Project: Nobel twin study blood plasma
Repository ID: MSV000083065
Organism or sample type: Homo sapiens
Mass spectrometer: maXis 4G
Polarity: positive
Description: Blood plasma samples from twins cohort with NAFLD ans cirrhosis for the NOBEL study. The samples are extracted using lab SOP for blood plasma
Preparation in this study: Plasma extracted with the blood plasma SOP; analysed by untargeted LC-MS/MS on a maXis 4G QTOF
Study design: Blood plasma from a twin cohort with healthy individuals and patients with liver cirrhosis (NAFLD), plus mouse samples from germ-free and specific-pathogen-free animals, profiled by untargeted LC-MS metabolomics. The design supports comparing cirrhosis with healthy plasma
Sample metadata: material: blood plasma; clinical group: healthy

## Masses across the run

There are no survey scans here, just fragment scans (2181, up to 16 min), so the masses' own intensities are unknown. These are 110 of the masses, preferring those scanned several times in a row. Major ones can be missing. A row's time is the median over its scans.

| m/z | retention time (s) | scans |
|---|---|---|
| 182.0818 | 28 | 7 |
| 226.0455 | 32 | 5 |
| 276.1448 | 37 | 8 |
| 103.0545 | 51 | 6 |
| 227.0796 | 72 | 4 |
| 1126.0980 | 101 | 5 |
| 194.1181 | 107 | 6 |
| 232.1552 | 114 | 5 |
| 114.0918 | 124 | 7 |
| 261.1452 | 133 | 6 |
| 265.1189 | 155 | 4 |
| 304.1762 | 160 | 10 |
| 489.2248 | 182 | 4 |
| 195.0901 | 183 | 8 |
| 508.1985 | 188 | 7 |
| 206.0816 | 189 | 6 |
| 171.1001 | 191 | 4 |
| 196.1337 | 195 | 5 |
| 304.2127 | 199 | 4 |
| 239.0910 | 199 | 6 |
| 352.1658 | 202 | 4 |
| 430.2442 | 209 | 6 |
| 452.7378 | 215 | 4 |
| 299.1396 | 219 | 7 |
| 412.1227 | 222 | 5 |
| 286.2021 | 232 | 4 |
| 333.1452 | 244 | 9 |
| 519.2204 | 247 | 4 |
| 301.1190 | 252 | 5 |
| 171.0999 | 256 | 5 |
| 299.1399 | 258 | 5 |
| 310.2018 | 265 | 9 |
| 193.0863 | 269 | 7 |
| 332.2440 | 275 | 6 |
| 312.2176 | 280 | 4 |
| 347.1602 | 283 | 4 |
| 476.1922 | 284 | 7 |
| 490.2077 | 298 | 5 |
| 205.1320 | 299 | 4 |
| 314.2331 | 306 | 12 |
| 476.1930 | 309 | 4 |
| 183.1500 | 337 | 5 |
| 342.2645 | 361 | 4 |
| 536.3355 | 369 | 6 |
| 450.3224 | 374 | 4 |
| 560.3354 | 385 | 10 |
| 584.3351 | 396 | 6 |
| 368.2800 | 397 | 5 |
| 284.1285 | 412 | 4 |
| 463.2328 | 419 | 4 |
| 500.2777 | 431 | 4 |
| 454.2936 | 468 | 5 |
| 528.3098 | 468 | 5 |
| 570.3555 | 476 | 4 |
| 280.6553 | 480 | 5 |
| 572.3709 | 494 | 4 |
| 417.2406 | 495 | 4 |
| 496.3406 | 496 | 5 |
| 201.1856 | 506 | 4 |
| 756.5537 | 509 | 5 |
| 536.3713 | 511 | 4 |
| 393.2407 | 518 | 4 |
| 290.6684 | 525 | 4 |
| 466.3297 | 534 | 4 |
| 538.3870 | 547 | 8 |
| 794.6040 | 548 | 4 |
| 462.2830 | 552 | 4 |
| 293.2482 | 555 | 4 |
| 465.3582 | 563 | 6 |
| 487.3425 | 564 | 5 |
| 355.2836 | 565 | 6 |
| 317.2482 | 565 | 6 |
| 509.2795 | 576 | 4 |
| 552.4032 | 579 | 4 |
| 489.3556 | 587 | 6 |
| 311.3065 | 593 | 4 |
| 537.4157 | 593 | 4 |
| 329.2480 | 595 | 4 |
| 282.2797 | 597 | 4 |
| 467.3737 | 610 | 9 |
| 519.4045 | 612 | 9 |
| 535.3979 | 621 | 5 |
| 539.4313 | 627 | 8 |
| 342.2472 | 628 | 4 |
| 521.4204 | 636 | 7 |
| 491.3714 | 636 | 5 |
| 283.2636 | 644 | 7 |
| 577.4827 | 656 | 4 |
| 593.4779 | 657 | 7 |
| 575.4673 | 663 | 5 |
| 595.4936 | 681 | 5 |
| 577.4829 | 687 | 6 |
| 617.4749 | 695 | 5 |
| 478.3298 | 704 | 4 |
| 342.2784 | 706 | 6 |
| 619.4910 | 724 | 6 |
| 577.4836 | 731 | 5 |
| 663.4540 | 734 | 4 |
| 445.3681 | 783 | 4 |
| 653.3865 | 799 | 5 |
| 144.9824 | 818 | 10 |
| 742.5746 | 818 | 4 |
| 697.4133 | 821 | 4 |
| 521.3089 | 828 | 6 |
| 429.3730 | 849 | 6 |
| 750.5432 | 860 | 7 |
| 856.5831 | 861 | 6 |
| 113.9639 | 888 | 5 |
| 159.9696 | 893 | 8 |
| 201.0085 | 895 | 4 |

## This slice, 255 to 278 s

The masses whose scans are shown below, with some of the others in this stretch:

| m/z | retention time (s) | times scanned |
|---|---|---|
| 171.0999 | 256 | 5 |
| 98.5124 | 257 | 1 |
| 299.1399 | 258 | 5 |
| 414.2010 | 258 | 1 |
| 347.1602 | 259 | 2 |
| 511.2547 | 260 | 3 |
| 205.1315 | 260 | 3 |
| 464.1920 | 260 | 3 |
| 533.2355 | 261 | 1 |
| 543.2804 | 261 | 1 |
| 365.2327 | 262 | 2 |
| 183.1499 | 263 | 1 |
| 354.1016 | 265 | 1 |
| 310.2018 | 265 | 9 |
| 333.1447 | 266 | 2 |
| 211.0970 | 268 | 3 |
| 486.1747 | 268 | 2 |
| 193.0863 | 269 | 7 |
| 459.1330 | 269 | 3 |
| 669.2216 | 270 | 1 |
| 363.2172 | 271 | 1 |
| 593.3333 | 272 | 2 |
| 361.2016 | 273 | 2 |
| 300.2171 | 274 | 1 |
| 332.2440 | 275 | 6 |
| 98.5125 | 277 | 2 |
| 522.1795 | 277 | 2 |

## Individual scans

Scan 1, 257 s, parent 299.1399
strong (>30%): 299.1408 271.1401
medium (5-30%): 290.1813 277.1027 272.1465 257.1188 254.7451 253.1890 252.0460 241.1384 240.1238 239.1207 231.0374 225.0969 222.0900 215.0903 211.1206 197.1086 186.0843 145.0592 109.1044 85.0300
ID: The ion is C17H19N2O3+. A better scan would help confirm this.

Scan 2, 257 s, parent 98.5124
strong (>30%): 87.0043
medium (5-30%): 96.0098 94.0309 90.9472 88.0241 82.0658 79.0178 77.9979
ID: Not annotated.

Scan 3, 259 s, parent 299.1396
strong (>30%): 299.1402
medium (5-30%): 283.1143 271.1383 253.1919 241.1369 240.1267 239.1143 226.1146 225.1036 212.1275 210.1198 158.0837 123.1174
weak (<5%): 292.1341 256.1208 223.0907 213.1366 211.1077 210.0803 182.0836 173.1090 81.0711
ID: Ion formula probably C17H19N2O3+.

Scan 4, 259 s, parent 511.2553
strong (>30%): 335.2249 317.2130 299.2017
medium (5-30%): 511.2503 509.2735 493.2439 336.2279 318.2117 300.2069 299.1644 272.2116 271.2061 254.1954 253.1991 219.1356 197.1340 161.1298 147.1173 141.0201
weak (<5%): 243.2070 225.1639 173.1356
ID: The ion is C26H39O10+. A better scan would help confirm this.
Peaks:
- 511.2503: precursor
- 493.2439: C26H37O9+
- 317.2130: C20H29O3+
- 299.2017: C20H27O2+
- 299.1644: C19H23O3+
- 271.2061: C19H27O+
- 225.1639: C17H21+
- 147.1173: C11H15+

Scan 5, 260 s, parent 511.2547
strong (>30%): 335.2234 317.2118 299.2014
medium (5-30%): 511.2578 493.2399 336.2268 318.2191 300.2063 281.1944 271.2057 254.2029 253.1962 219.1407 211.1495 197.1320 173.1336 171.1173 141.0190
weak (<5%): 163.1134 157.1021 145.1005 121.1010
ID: C26H39O10+; most likely C26H38O10 as [M+H]+. No structure assigned.
Peaks:
- 511.2578: precursor
- 335.2234: C20H31O4+
- 318.2191: C20H30O3+•
- 317.2118: C20H29O3+
- 299.2014: C20H27O2+
- 271.2057: C19H27O+
- 253.1962: C19H25+
- 211.1495: C16H19+
- 197.1320: C15H17+
- 173.1336: C13H17+
- 171.1173: C13H15+
- 157.1021: C12H13+
- 141.0190: C6H5O4+

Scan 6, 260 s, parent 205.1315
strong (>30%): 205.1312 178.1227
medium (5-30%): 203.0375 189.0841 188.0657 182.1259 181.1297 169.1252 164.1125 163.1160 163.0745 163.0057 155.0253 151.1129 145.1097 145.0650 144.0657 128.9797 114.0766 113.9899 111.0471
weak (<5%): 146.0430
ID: The ion is C10H18N2NaO+. Another ion of the same compound would help confirm this.

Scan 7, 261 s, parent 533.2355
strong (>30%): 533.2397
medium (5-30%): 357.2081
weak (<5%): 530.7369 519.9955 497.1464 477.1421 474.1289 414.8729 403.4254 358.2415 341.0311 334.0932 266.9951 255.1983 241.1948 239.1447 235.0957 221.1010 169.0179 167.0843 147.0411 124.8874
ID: Comes out with scan 5, and the two masses fit one molecule, C26H38O10, as [M+H]+ there and [M+Na]+ here. That would make the ion C26H38NaO10+.

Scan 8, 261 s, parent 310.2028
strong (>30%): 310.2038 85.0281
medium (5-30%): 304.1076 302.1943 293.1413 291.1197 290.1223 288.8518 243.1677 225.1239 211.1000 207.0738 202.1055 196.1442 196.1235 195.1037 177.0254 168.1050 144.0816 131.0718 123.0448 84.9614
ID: The ion is C17H28NO4+. A better scan would help confirm this.

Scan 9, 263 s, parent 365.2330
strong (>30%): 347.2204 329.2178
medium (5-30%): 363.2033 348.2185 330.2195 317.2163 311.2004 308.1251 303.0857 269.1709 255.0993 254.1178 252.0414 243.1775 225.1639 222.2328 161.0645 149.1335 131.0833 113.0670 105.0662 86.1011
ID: The ion is C21H33O5+. Some main peaks are unassigned, so the spectrum may be mixed.

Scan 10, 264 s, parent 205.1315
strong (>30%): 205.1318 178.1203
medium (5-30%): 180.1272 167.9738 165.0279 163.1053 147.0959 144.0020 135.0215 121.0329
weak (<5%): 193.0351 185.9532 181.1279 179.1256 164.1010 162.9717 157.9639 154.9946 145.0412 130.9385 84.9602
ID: The ion is C10H18N2NaO+. Another ion of the same compound would help confirm this.

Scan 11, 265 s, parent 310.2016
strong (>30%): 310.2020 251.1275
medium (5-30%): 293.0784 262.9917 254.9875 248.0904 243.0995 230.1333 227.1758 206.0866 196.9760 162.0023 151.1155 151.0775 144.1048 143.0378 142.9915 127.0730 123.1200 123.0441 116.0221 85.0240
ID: The ion is C17H28NO4+. Some main peaks are unassigned, so the spectrum may be mixed.

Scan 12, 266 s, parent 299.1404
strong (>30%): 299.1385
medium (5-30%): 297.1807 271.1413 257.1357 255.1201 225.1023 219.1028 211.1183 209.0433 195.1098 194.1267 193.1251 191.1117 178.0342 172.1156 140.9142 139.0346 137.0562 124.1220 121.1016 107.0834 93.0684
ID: Ion formula probably C17H19N2O3+. A better scan would help confirm this.

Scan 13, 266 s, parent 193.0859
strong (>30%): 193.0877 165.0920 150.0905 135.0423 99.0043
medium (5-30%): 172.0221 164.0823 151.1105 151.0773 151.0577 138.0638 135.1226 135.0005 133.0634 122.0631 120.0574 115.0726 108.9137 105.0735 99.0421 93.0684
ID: Ion formula probably C11H13O3+. Some main peaks are unassigned, so the spectrum may be mixed.

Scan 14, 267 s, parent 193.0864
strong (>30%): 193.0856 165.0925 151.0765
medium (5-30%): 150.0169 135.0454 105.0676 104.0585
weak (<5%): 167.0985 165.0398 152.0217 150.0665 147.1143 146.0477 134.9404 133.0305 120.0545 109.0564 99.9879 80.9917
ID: The ion is C11H13O3+. Another ion of the same compound would help confirm this.

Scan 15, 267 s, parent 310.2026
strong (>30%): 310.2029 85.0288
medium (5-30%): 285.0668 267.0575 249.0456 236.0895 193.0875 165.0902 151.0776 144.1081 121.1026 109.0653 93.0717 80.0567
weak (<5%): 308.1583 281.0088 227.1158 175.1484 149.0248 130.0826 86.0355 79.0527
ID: Ion formula probably C17H28NO4+. Likely class: Fatty Acyls.
Peaks:
- 310.2029: precursor
- 175.1484: C13H19+
- 109.0653: C7H9O+
- 85.0288: C4H5O2+

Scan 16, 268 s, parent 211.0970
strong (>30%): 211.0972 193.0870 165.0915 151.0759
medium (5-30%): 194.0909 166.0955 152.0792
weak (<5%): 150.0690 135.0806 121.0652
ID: [M+H]+ of C11H14O4; a weak lead is 3-(3,5-dimethoxyphenyl)propanoic acid, COc1cc(CCC(=O)O)cc(OC)c1 or something close to it. Likely class: Phenylpropanoic acids.
Candidates for C11H14O4 [M+H]+, with the chance of each:
- 3-(3,5-dimethoxyphenyl)propanoic acid, COc1cc(CCC(=O)O)cc(OC)c1 (0.29)
- something else (0.71)
Peaks:
- 211.0972: precursor
- 193.0870: C11H13O3+
- 165.0915: C10H13O2+
- 151.0759: C9H11O2+

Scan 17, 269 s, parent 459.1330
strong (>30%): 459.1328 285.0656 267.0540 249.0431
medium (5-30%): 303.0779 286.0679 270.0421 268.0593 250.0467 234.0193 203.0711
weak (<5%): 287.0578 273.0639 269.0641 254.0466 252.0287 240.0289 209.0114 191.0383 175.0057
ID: Formula candidates: C21H23N4O6S+ 0.13.

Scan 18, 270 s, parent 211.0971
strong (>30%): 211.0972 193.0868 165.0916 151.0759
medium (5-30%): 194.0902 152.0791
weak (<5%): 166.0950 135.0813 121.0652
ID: [M+H]+ of C11H14O4; a weak lead is 3-(3,5-dimethoxyphenyl)propanoic acid, COc1cc(CCC(=O)O)cc(OC)c1 or something close to it. Likely class: Phenylpropanoic acids.
Candidates for C11H14O4 [M+H]+, with the chance of each:
- 3-(3,5-dimethoxyphenyl)propanoic acid, COc1cc(CCC(=O)O)cc(OC)c1 (0.29)
- something else (0.71)
Peaks:
- 211.0972: precursor
- 193.0868: C11H13O3+
- 165.0916: C10H13O2+
- 151.0759: C9H11O2+

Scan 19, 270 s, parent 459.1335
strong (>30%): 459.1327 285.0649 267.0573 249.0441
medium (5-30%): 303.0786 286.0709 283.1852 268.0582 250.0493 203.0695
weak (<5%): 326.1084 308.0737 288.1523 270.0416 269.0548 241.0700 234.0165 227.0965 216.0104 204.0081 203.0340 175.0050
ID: Formula candidates: C21H23N4O6S+ 0.36.

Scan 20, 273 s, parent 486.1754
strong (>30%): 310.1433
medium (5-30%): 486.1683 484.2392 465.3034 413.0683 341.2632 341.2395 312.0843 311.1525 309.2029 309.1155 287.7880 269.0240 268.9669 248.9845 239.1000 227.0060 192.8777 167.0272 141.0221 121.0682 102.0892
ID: Ion formula probably C23H29NNaO9+. Another ion of the same compound would help confirm this.
Peaks:
- 312.0843: C15H15NNaO5+
- 311.1525: C19H21NO3+•
- 310.1433: C17H21NNaO3+
- 309.1155: C10H22NaO9+

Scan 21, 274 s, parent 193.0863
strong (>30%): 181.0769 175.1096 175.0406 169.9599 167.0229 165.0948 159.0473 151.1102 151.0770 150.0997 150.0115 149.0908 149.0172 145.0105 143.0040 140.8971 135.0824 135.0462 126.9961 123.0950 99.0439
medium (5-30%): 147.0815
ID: Appears at about the same time as scan 16, and the two masses fit one molecule, C11H14O4, as [M+H]+ there and [M+H-H2O]+ here. So this ion is probably C11H13O3+.

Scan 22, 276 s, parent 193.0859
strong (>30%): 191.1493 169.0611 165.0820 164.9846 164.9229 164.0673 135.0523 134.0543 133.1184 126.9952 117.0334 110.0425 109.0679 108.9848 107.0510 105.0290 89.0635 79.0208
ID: Appears at about the same time as scan 16, and the two masses fit one molecule, C11H14O4, as [M+H]+ there and [M+H-H2O]+ here. The ion is then C11H13O3+.

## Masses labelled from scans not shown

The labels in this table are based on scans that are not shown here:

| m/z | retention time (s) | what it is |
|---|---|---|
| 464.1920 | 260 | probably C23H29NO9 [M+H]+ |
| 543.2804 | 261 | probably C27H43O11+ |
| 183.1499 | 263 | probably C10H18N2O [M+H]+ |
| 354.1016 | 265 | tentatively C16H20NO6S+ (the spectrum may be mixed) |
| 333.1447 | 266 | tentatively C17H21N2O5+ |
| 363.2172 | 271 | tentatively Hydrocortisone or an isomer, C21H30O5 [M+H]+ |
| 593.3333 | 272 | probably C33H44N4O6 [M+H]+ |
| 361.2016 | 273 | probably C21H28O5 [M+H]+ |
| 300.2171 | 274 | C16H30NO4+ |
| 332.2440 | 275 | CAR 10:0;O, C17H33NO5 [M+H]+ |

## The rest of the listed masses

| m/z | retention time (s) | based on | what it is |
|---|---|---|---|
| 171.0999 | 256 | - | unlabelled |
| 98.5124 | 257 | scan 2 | unlabelled |
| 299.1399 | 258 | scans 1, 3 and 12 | probably C17H19N2O3+ |
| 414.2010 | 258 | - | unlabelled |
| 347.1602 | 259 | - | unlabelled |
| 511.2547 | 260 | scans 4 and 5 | probably C26H38O10 [M+H]+ |
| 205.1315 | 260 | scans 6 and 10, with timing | probably [M+Na]+ of the molecule that gives 183.1499 (C10H18N2O) |
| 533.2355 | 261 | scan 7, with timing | probably [M+Na]+ of the molecule that gives 511.2547 (C26H38O10) |
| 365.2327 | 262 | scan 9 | probably C21H33O5+ (the spectrum may be mixed) |
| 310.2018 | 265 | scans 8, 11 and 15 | probably C17H28NO4+ |
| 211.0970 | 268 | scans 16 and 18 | tentatively 3-(3,5-dimethoxyphenyl)propanoic acid or an isomer, C11H14O4 [M+H]+ |
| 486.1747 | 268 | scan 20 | tentatively C23H29NNaO9+ |
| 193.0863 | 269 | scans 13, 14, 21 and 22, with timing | probably [M+H-H2O]+ of the molecule that gives 211.0970 (tentatively 3-(3,5-dimethoxyphenyl)propanoic acid or an isomer) |
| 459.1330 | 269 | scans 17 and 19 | unlabelled |
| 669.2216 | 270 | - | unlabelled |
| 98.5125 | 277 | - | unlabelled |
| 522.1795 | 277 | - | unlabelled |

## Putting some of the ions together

- At 260 s, 2 masses probably come from one molecule, C26H38O10: 511.2547 [M+H]+ and 533.2355 [M+Na]+.
- At 263 s, 2 masses probably come from one molecule, C10H18N2O: 183.1499 [M+H]+ and 205.1315 [M+Na]+.
- At 268 s, 2 masses probably come from one molecule, tentatively 3-(3,5-dimethoxyphenyl)propanoic acid or an isomer (C11H14O4): 211.0970 [M+H]+ and 193.0863 [M+H-H2O]+.